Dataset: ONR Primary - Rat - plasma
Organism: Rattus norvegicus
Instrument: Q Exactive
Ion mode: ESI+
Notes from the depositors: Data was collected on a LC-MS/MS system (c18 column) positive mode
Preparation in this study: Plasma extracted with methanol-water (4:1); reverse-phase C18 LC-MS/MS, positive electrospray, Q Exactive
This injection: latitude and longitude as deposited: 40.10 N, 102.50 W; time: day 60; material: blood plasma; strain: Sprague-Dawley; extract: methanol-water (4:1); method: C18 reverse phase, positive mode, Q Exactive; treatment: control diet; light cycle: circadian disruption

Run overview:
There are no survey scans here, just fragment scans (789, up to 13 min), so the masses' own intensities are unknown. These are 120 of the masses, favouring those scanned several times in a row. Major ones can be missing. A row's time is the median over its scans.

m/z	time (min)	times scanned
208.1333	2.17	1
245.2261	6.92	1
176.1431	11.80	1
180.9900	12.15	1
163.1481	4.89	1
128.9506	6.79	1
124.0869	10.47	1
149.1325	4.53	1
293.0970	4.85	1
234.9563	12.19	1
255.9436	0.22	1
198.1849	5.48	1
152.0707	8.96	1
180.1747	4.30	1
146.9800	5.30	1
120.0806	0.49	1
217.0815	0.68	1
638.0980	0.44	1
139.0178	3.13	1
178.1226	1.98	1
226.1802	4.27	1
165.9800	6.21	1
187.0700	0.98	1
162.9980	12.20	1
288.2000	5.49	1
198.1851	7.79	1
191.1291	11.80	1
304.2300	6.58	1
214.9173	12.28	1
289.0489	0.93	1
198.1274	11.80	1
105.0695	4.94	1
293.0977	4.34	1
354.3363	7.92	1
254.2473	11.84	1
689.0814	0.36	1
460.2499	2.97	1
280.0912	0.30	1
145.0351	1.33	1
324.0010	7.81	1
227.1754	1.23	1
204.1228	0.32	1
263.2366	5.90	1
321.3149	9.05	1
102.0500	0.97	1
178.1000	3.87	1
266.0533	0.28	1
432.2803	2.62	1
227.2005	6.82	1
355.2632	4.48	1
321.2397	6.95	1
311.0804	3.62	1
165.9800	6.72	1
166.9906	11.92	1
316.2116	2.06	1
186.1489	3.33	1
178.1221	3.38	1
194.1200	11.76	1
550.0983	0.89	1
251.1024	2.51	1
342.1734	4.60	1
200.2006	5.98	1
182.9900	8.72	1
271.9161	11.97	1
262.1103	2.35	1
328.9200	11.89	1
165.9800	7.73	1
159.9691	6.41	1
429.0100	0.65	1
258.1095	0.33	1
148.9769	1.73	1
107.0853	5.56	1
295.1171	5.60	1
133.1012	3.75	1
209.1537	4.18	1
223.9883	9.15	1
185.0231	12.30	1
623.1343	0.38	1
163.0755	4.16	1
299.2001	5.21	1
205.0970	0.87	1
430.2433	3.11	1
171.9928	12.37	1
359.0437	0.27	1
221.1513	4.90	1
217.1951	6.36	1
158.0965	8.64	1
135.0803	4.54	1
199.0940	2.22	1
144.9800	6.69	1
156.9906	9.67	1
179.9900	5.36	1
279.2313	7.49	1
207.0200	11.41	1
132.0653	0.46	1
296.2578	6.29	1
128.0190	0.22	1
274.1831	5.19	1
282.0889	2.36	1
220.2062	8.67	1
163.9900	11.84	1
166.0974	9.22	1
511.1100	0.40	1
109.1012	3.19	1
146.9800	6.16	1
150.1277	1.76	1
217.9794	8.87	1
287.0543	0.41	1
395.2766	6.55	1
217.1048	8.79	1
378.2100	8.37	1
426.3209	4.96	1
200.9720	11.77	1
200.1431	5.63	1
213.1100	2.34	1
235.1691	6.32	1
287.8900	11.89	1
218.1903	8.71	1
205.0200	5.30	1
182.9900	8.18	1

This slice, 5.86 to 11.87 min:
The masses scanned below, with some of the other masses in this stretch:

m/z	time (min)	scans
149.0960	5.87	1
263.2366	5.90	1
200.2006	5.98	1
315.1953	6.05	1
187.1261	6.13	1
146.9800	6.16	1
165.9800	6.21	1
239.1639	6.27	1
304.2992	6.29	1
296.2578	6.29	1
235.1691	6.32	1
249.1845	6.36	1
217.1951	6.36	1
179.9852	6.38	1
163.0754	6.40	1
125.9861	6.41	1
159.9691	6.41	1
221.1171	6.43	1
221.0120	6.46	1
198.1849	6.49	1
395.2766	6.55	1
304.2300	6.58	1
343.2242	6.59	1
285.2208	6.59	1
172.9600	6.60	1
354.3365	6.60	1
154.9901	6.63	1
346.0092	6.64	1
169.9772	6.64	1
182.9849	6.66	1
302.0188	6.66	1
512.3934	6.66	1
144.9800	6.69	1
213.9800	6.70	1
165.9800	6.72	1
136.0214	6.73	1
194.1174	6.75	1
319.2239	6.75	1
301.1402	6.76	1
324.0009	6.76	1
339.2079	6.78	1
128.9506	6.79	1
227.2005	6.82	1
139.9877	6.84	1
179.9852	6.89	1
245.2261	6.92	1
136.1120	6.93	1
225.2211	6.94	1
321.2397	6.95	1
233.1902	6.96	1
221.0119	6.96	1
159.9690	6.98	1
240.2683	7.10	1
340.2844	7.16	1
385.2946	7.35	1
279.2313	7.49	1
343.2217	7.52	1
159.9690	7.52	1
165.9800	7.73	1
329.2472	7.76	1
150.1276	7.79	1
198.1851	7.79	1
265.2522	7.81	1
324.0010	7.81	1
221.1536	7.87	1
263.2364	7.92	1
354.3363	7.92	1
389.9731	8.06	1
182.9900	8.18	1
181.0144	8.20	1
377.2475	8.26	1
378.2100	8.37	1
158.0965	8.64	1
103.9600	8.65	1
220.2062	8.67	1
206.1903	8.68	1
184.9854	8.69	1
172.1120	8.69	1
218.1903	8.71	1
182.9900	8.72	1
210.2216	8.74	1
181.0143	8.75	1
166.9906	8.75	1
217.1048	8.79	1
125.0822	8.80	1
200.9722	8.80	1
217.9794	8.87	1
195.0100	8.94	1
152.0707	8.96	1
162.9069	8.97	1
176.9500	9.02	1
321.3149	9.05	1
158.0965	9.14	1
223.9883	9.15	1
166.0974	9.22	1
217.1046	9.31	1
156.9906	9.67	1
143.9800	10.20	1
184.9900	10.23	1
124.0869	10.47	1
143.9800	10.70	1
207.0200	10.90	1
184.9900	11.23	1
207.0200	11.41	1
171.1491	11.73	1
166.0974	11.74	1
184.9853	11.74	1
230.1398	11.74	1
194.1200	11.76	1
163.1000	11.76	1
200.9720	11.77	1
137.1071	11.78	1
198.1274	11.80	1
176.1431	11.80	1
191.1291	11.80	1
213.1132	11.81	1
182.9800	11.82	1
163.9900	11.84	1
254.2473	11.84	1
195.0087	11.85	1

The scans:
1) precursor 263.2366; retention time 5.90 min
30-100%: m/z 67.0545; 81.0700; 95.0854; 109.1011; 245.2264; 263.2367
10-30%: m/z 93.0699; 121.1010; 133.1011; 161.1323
The ion is C18H31O+. (p = 1.00). Class: Fatty Acyls.
Peaks:
67.0545 = C5H7+
81.0700 = C6H9+
93.0699 = C7H9+
95.0854 = C7H11+
109.1011 = C8H13+
121.1010 = C9H13+
133.1011 = C10H13+
161.1323 = C12H17+
245.2264 = C18H29+ loss of H2O
263.2367 = precursor

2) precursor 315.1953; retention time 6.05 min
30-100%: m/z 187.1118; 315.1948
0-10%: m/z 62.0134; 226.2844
Likely formula C20H26O3 ([M+H]+, ion C20H27O3+). (p = 0.71).
Peaks:
187.1118 = C13H15O+
315.1948 = precursor
Possible structures for C20H26O3 [M+H]+ (probability):
23% CC(C)c1ccc2c(c1)C(=O)CC1C(C)(C(=O)O)CCCC21C
11% CCC1(CC=C2CCCc3cc(OC)ccc32)C(=O)CCC1O
66% other

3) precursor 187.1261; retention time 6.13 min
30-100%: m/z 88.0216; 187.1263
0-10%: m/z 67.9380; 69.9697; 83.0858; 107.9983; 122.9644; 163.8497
Tentative formulas, best first: C9H19N2S+ 0.44. Fragments with one fitting formula: 83.0858 C6H11+.

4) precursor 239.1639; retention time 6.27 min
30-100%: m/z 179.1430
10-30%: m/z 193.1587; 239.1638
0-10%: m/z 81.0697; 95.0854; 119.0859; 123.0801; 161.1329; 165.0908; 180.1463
The ion is C14H23O3+. (p = 1.00).
Peaks:
123.0801 = C8H11O+
179.1430 = C12H19O+ loss of C2H4O2
193.1587 = C13H21O+ loss of CH2O2
239.1638 = precursor

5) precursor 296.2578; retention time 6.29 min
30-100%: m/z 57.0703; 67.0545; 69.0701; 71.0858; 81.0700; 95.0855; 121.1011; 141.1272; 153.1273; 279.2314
The ion is C18H34NO2+. (p = 1.00).
Peaks:
57.0703 = C4H9+
67.0545 = C5H7+
69.0701 = C5H9+
71.0858 = C5H11+
81.0700 = C6H9+
95.0855 = C7H11+
121.1011 = C9H13+
141.1272 = C9H17O+
153.1273 = C10H17O+
279.2314 = C18H31O2+ loss of NH3

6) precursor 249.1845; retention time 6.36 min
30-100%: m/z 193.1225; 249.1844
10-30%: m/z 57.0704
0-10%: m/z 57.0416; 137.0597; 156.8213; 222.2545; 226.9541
Likely 3',5'-Bis(tert-butyl)-4'-hydroxyacetophenone, CC(=O)c1cc(C(C)(C)C)c(O)c(C(C)(C)C)c1 (C16H24O2, [M+H]+). (p = 0.75).
Peaks:
57.0704 = C4H9+
137.0597 = C8H9O2+
193.1225 = C12H17O2+ loss of C4H8
249.1844 = precursor
Possible structures for C16H24O2 [M+H]+ (probability):
75% 3',5'-Bis(tert-butyl)-4'-hydroxyacetophenone, CC(=O)c1cc(C(C)(C)C)c(O)c(C(C)(C)C)c1
3% 1-(3,5-ditert-butyl-2-hydroxyphenyl)ethanone, CC(=O)c1cc(C(C)(C)C)cc(C(C)(C)C)c1O
3% 7-tert-butyl-2,2,8-trimethyl-3,4-dihydrochromen-6-ol, Cc1c2c(cc(O)c1C(C)(C)C)CCC(C)(C)O2
19% other

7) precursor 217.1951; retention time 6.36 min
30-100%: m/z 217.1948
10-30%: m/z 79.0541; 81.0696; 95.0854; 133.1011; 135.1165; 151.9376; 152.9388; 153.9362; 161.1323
The ion is C16H25+. (p = 1.00).
Peaks:
79.0541 = C6H7+
81.0696 = C6H9+
95.0854 = C7H11+
133.1011 = C10H13+ loss of C6H12
135.1165 = C10H15+ loss of C6H10
161.1323 = C12H17+ loss of C4H8
217.1948 = precursor

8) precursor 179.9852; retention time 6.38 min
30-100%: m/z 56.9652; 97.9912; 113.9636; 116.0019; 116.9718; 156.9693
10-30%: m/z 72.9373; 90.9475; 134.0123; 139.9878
Likely inorganic or metal-containing ion. (p = 0.80)

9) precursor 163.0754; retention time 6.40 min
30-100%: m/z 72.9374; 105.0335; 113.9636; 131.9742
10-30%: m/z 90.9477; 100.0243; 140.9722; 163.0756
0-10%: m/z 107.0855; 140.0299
The ion is C10H11O2+. Much of the strong signal is not assigned to this ion.

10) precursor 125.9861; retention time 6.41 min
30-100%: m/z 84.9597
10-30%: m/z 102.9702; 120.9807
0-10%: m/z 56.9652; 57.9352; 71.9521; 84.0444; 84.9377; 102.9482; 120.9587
Likely inorganic or metal-containing ion. (p = 0.80)

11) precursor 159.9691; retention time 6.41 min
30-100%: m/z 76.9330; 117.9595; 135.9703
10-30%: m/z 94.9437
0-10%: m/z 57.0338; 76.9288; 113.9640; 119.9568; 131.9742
Likely inorganic or metal-containing ion. (p = 0.80)

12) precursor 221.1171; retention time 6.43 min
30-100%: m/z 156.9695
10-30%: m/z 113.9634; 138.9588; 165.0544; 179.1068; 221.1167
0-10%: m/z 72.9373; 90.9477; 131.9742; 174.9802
Likely formula C13H16O3 ([M+H]+, ion C13H17O3+). Much of the strong signal is not assigned to this ion.

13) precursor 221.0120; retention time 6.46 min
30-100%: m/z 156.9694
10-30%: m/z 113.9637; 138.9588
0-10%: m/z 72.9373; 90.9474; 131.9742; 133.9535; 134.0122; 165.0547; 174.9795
Likely inorganic or metal-containing ion. (p = 0.80)

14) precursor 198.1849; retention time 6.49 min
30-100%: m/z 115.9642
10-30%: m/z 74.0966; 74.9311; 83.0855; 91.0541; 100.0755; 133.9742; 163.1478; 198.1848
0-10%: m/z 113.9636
The ion is C12H24NO+. Much of the strong signal is not assigned to this ion.

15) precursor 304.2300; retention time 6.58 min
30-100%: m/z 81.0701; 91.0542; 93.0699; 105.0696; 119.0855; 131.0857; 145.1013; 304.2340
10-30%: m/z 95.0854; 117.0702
Tentative formulas, best first: C16H34NO2S+ 0.29. Fragments with one fitting formula: 95.0854 C7H11+, 93.0699 C7H9+, 91.0542 C7H7+, 81.0701 C6H9+. Often a marker: 91.0542 (benzyl or tropylium); isomers are possible.

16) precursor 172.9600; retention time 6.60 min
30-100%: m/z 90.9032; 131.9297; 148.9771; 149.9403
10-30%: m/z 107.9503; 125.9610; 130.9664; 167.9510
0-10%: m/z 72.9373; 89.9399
Likely inorganic or metal-containing ion. (p = 0.80)

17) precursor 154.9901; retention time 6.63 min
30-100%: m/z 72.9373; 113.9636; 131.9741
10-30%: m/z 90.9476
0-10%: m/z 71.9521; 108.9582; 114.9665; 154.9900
Likely inorganic or metal-containing ion. (p = 0.80)

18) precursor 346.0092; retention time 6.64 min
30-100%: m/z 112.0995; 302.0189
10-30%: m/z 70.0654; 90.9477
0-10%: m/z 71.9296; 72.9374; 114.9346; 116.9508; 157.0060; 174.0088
Reads as iron adduct ion (FeC10H14N2O8+). (p = 0.67)

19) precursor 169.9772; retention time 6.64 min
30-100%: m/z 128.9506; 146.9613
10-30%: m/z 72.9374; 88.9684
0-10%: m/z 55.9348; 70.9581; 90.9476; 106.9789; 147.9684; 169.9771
Likely inorganic or metal-containing ion. (p = 0.80)

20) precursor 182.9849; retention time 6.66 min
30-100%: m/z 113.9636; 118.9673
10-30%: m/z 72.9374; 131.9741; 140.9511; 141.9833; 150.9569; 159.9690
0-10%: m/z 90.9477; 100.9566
Likely inorganic or metal-containing ion. (p = 0.80)

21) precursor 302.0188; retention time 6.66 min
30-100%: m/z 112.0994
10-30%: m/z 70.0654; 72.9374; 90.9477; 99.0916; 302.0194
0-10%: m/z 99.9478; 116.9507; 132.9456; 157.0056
Fragments with one fitting formula: 99.0916 C5H11N2+, 70.0654 C4H8N+. Often a marker: 70.0654 (proline immonium); isomers are possible.

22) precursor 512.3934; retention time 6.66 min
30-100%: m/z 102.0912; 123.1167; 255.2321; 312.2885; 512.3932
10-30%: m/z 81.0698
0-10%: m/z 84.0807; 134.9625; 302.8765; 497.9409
Likely formula C29H53NO6 ([M+H]+, ion C29H54NO6+). (p = 0.75).
Peaks:
81.0698 = C6H9+
84.0807 = C5H10N+
102.0912 = C5H12NO+
123.1167 = C9H15+
255.2321 = C16H31O2+
512.3932 = precursor
Possible structures for C29H53NO6 [M+H]+ (probability):
17% CCCCCCCCCCCCCC(=O)OCCN1C(C)(C)CC(OC(=O)CCC(=O)O)CC1(C)C (in silico)
83% other

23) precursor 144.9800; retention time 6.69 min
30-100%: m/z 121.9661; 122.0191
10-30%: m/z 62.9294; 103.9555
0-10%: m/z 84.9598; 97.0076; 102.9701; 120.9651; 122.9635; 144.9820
Likely inorganic or metal-containing ion. (p = 0.80)

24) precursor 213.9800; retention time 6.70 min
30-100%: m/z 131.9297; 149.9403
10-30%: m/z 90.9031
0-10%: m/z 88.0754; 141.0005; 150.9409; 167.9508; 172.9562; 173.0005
Likely inorganic or metal-containing ion. (p = 0.80)

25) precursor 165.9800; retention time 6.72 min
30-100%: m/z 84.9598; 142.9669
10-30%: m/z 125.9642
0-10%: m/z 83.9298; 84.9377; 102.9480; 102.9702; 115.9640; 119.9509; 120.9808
Likely inorganic or metal-containing ion. (p = 0.80)

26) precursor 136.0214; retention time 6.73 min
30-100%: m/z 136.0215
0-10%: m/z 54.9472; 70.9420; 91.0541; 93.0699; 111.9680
Tentative composition C7H6NS+.

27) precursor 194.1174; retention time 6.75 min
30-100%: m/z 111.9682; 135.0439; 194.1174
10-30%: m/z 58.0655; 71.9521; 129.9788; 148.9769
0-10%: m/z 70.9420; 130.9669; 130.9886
[M]+ of C11H16NO2; best candidate, uncertain: (4-carboxyphenyl)methyl-trimethylazanium, C[N+](C)(C)Cc1ccc(C(=O)O)cc1.

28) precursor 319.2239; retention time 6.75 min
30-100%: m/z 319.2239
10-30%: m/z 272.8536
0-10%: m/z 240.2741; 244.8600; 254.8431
The ion is C18H32NaO3+. Another ion of the same compound would help confirm this.

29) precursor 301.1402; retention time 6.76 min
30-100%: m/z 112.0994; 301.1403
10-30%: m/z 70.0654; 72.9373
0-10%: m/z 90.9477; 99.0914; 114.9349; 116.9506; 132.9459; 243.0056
Tentative formulas, best first: C14H17N6O2+ 0.14. Fragments with one fitting formula: 99.0914 C5H11N2+, 70.0654 C4H8N+. Often a marker: 70.0654 (proline immonium); isomers are possible.

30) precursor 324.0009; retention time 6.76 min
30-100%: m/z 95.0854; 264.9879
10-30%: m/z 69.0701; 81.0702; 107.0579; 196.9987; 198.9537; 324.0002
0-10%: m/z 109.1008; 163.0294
Fragments with one fitting formula: 109.1008 C8H13+, 95.0854 C7H11+, 81.0702 C6H9+, 69.0701 C5H9+.

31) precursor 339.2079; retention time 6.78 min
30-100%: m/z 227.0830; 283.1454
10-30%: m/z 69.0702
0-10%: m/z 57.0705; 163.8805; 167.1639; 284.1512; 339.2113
Tentative formulas, best first: C19H32O3P+ 0.17; C20H32ClO2+ 0.12. Neutral losses: C4H8 to 283.1454. Fragments with one fitting formula: 69.0702 C5H9+.

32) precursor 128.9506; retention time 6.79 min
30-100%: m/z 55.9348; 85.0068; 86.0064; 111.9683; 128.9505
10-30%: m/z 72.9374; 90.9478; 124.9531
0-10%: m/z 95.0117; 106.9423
Likely inorganic or metal-containing ion. (p = 0.80)

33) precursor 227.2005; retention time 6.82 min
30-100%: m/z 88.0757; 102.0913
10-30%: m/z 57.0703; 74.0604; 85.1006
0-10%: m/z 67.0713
Fragments with one fitting formula: 57.0703 C4H9+.

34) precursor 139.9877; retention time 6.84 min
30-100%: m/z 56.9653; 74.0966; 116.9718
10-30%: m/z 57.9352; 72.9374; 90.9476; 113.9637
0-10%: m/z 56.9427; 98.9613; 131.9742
Likely inorganic or metal-containing ion. (p = 0.80)

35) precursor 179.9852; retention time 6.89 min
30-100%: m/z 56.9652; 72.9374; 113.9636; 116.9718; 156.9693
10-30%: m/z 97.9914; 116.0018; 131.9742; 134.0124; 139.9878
Likely inorganic or metal-containing ion. (p = 0.80)

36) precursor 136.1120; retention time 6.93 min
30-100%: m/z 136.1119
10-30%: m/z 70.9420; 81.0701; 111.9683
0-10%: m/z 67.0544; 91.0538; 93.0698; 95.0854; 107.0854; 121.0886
The ion is C9H14N+. (p = 1.00).
Peaks:
67.0544 = C5H7+ loss of C4H7N
81.0701 = C6H9+ loss of C3H5N
91.0538 = C7H7+ loss of C2H7N
93.0698 = C7H9+ loss of C2H5N
95.0854 = C7H11+ loss of C2H3N
107.0854 = C8H11+ loss of CH3N
121.0886 = C8H11N+•
136.1119 = precursor

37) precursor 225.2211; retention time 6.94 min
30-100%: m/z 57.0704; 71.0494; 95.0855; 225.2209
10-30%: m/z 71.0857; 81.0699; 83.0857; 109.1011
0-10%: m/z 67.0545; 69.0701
The ion is C15H29O+. (p = 1.00).
Peaks:
57.0704 = C4H9+
67.0545 = C5H7+
69.0701 = C5H9+
71.0494 = C4H7O+
71.0857 = C5H11+
81.0699 = C6H9+
83.0857 = C6H11+
95.0855 = C7H11+
109.1011 = C8H13+
225.2209 = precursor
Possible structures (probability):
8% pentadec-2-en-4-one, CC=CC(=O)CCCCCCCCCCC as [M+H]+
4% 2-hydroxypentadecan-4-one, CCCCCCCCCCCC(=O)CC(C)O as [M+H-H2O]+
3% 1-hydroxypentadecan-4-one, CCCCCCCCCCCC(=O)CCCO as [M+H-H2O]+
3% pentadec-3-en-2-one, CCCCCCCCCCCC=CC(C)=O as [M+H]+
82% other

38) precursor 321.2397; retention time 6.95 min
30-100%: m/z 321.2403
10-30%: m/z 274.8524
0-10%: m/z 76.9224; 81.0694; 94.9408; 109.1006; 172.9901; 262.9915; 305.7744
Tentative composition C18H34NaO3+. Another ion of the same compound would help confirm this.

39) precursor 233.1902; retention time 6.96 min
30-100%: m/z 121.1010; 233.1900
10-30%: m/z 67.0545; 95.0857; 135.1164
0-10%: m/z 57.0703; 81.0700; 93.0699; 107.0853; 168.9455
The ion is C16H25O+. (p = 1.00).
Peaks:
57.0703 = C4H9+
67.0545 = C5H7+
81.0700 = C6H9+
93.0699 = C7H9+
95.0857 = C7H11+
107.0853 = C8H11+
121.1010 = C9H13+
135.1164 = C10H15+ loss of C6H10O
233.1900 = precursor
Possible structures for C16H24O [M+H]+ (probability):
7% 1-(2,6,6-Trimethyl-2-cyclohexen-1-yl)-1,6-heptadien-3-one, C=CCCC(=O)C=CC1C(C)=CCCC1(C)C
5% 2,6-ditert-butyl-4-ethenylphenol, C=Cc1cc(C(C)(C)C)c(O)c(C(C)(C)C)c1
88% other

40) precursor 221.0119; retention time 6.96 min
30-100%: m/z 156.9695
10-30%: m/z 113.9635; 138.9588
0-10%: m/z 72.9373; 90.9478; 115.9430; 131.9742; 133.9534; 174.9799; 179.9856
Likely inorganic or metal-containing ion. (p = 0.80)

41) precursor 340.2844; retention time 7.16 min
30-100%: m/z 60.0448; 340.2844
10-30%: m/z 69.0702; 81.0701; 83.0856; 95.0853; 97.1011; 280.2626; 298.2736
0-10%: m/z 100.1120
The ion is C20H38NO3+. (p = 1.00).
Peaks:
60.0448 = C2H6NO+
69.0702 = C5H9+
81.0701 = C6H9+
83.0856 = C6H11+
95.0853 = C7H11+
97.1011 = C7H13+
100.1120 = C6H14N+
280.2626 = C18H34NO+ loss of C2H4O2
298.2736 = C18H36NO2+ loss of C2H2O
340.2844 = precursor

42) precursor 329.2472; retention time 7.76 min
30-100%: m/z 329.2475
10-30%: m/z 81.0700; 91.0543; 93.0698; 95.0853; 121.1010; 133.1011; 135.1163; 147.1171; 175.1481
The ion is C22H33O2+. (p = 1.00). Class: Fatty Acyls.
Peaks:
81.0700 = C6H9+
91.0543 = C7H7+
93.0698 = C7H9+
95.0853 = C7H11+
121.1010 = C9H13+
133.1011 = C10H13+
135.1163 = C10H15+
147.1171 = C11H15+
175.1481 = C13H19+
329.2475 = precursor

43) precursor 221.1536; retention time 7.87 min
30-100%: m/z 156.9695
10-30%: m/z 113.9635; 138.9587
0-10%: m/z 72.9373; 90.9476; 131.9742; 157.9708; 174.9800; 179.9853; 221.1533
Tentative composition C14H21O2+. The call may need more than this one scan. Much of the strong signal is not assigned to this ion.

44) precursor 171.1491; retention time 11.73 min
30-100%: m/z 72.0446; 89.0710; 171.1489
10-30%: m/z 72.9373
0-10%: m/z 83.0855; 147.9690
Likely formula C9H18N2O ([M+H]+, ion C9H19N2O+). (p = 0.96).
Peaks:
72.0446 = C3H6NO+ loss of C6H13N
83.0855 = C6H11+ loss of C3H8N2O
89.0710 = C3H9N2O+ loss of C6H10
171.1489 = precursor
Possible structures for C9H18N2O [M+H]+ (probability):
35% 3-Cyclohexyl-1,1-dimethylurea, CN(C)C(=O)NC1CCCCC1
65% other

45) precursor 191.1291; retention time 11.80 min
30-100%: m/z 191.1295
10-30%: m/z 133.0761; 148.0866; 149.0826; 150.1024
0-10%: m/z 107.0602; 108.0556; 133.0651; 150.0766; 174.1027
The ion is C10H15N4+. (p = 0.99).
Peaks:
107.0602 = C6H7N2+ loss of C4H8N2
108.0556 = C5H6N3+ loss of C5H9N
133.0761 = C8H9N2+ loss of C2H6N2
148.0866 = C8H10N3+ loss of C2H5N
149.0826 = C7H9N4+ loss of C3H6
150.1024 = C8H12N3+ loss of C2H3N
174.1027 = C10H12N3+ loss of NH3
191.1295 = precursor

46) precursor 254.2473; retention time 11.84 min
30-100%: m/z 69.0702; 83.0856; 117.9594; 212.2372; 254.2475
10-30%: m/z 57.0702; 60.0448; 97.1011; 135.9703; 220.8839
The ion is C16H32NO+. (p = 0.98).
Peaks:
57.0702 = C4H9+
60.0448 = C2H6NO+
69.0702 = C5H9+
83.0856 = C6H11+
97.1011 = C7H13+
212.2372 = C14H30N+ loss of C2H2O
254.2475 = precursor

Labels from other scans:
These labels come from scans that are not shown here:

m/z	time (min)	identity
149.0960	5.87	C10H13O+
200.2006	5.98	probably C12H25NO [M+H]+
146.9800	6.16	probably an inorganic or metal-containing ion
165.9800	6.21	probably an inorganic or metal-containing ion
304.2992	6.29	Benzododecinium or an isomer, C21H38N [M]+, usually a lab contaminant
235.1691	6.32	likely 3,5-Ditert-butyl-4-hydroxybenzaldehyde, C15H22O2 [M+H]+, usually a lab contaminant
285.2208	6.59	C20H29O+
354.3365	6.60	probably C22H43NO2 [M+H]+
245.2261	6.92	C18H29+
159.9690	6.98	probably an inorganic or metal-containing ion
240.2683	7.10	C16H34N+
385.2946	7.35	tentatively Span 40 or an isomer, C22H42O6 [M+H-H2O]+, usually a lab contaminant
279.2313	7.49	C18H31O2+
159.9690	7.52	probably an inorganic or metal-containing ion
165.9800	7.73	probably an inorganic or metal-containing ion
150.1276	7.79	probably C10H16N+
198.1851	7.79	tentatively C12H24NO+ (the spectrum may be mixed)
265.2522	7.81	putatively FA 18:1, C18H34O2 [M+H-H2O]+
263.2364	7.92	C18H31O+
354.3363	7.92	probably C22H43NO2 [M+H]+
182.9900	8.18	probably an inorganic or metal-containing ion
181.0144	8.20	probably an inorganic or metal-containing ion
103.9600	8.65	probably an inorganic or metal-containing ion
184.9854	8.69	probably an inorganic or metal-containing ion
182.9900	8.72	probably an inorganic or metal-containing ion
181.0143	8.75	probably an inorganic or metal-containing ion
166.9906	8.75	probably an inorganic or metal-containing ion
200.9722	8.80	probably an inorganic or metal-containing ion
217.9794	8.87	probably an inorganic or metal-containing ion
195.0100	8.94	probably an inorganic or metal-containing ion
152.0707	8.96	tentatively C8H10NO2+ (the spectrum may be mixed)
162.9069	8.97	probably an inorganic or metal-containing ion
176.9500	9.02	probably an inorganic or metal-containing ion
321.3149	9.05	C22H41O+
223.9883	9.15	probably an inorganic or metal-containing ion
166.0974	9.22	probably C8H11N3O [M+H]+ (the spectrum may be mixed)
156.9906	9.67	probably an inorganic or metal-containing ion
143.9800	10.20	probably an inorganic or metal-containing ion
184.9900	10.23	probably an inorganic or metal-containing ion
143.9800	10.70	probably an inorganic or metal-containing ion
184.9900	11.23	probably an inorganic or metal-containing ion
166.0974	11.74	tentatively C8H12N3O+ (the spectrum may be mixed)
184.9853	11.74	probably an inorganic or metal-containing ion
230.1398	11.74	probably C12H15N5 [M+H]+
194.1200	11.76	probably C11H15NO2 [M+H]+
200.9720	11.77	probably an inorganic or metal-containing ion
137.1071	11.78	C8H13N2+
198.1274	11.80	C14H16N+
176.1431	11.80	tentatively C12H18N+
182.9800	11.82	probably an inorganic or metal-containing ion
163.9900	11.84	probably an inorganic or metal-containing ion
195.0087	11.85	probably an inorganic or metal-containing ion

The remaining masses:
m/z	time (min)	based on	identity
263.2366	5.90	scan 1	C18H31O+
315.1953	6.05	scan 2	probably C20H26O3 [M+H]+
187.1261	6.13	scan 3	unassigned
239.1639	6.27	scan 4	C14H23O3+
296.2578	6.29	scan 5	C18H34NO2+
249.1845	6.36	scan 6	likely 3',5'-Bis(tert-butyl)-4'-hydroxyacetophenone, C16H24O2 [M+H]+, usually a lab contaminant
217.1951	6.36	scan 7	C16H25+
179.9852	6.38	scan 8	probably an inorganic or metal-containing ion
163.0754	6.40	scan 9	probably C10H11O2+ (the spectrum may be mixed)
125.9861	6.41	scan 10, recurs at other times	probably an inorganic or metal-containing ion (perhaps background, or a peak's tail)
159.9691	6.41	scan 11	probably an inorganic or metal-containing ion
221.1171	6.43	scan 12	probably C13H16O3 [M+H]+ (the spectrum may be mixed)
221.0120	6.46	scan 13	probably an inorganic or metal-containing ion
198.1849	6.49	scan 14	probably C12H24NO+ (the spectrum may be mixed)
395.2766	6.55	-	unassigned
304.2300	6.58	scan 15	unassigned
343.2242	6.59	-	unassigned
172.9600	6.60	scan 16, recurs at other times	probably an inorganic or metal-containing ion (perhaps background, or a peak's tail)
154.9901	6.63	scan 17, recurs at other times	probably an inorganic or metal-containing ion (perhaps background, or a peak's tail)
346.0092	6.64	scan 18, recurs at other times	probably an iron adduct ion (perhaps background, or a peak's tail)
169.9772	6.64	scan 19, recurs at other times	probably an inorganic or metal-containing ion (perhaps background, or a peak's tail)
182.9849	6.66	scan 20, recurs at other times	probably an inorganic or metal-containing ion (perhaps background, or a peak's tail)
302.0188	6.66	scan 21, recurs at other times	unassigned (perhaps background, or a peak's tail)
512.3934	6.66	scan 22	probably C29H53NO6 [M+H]+
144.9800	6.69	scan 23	probably an inorganic or metal-containing ion
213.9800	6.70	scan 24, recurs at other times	probably an inorganic or metal-containing ion (perhaps background, or a peak's tail)
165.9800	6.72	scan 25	probably an inorganic or metal-containing ion
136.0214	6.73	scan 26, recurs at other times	tentatively C7H6NS+ (perhaps background, or a peak's tail)
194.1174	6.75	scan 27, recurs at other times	tentatively (4-carboxyphenyl)methyl-trimethylazanium, C11H16NO2 [M]+, usually a lab contaminant (perhaps background, or a peak's tail)
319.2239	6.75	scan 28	probably C18H32NaO3+
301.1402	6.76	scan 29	unassigned
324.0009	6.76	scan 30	unassigned
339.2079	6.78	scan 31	unassigned
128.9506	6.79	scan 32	probably an inorganic or metal-containing ion
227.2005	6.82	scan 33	unassigned
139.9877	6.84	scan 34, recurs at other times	probably an inorganic or metal-containing ion (perhaps background, or a peak's tail)
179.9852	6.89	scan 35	probably an inorganic or metal-containing ion
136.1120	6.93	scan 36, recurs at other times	C9H14N+ (perhaps background, or a peak's tail)
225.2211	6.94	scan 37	C15H29O+
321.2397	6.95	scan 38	tentatively C18H34NaO3+
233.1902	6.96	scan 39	C16H25O+
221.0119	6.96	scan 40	probably an inorganic or metal-containing ion
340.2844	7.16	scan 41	C20H38NO3+
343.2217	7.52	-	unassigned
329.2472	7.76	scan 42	C22H33O2+
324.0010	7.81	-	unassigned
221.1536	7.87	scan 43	tentatively C14H21O2+ (the spectrum may be mixed)
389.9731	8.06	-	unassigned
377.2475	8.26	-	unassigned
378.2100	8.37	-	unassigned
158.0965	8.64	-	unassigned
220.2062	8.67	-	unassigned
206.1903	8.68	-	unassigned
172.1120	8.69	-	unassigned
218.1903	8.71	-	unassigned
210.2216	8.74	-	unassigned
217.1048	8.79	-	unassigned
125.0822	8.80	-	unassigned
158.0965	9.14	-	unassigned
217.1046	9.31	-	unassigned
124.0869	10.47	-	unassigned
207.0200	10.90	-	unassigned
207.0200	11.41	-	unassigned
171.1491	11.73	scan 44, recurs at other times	probably C9H18N2O [M+H]+ (perhaps background, or a peak's tail)
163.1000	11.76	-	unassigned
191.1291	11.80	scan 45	C10H15N4+
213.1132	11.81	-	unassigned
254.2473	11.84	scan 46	C16H32NO+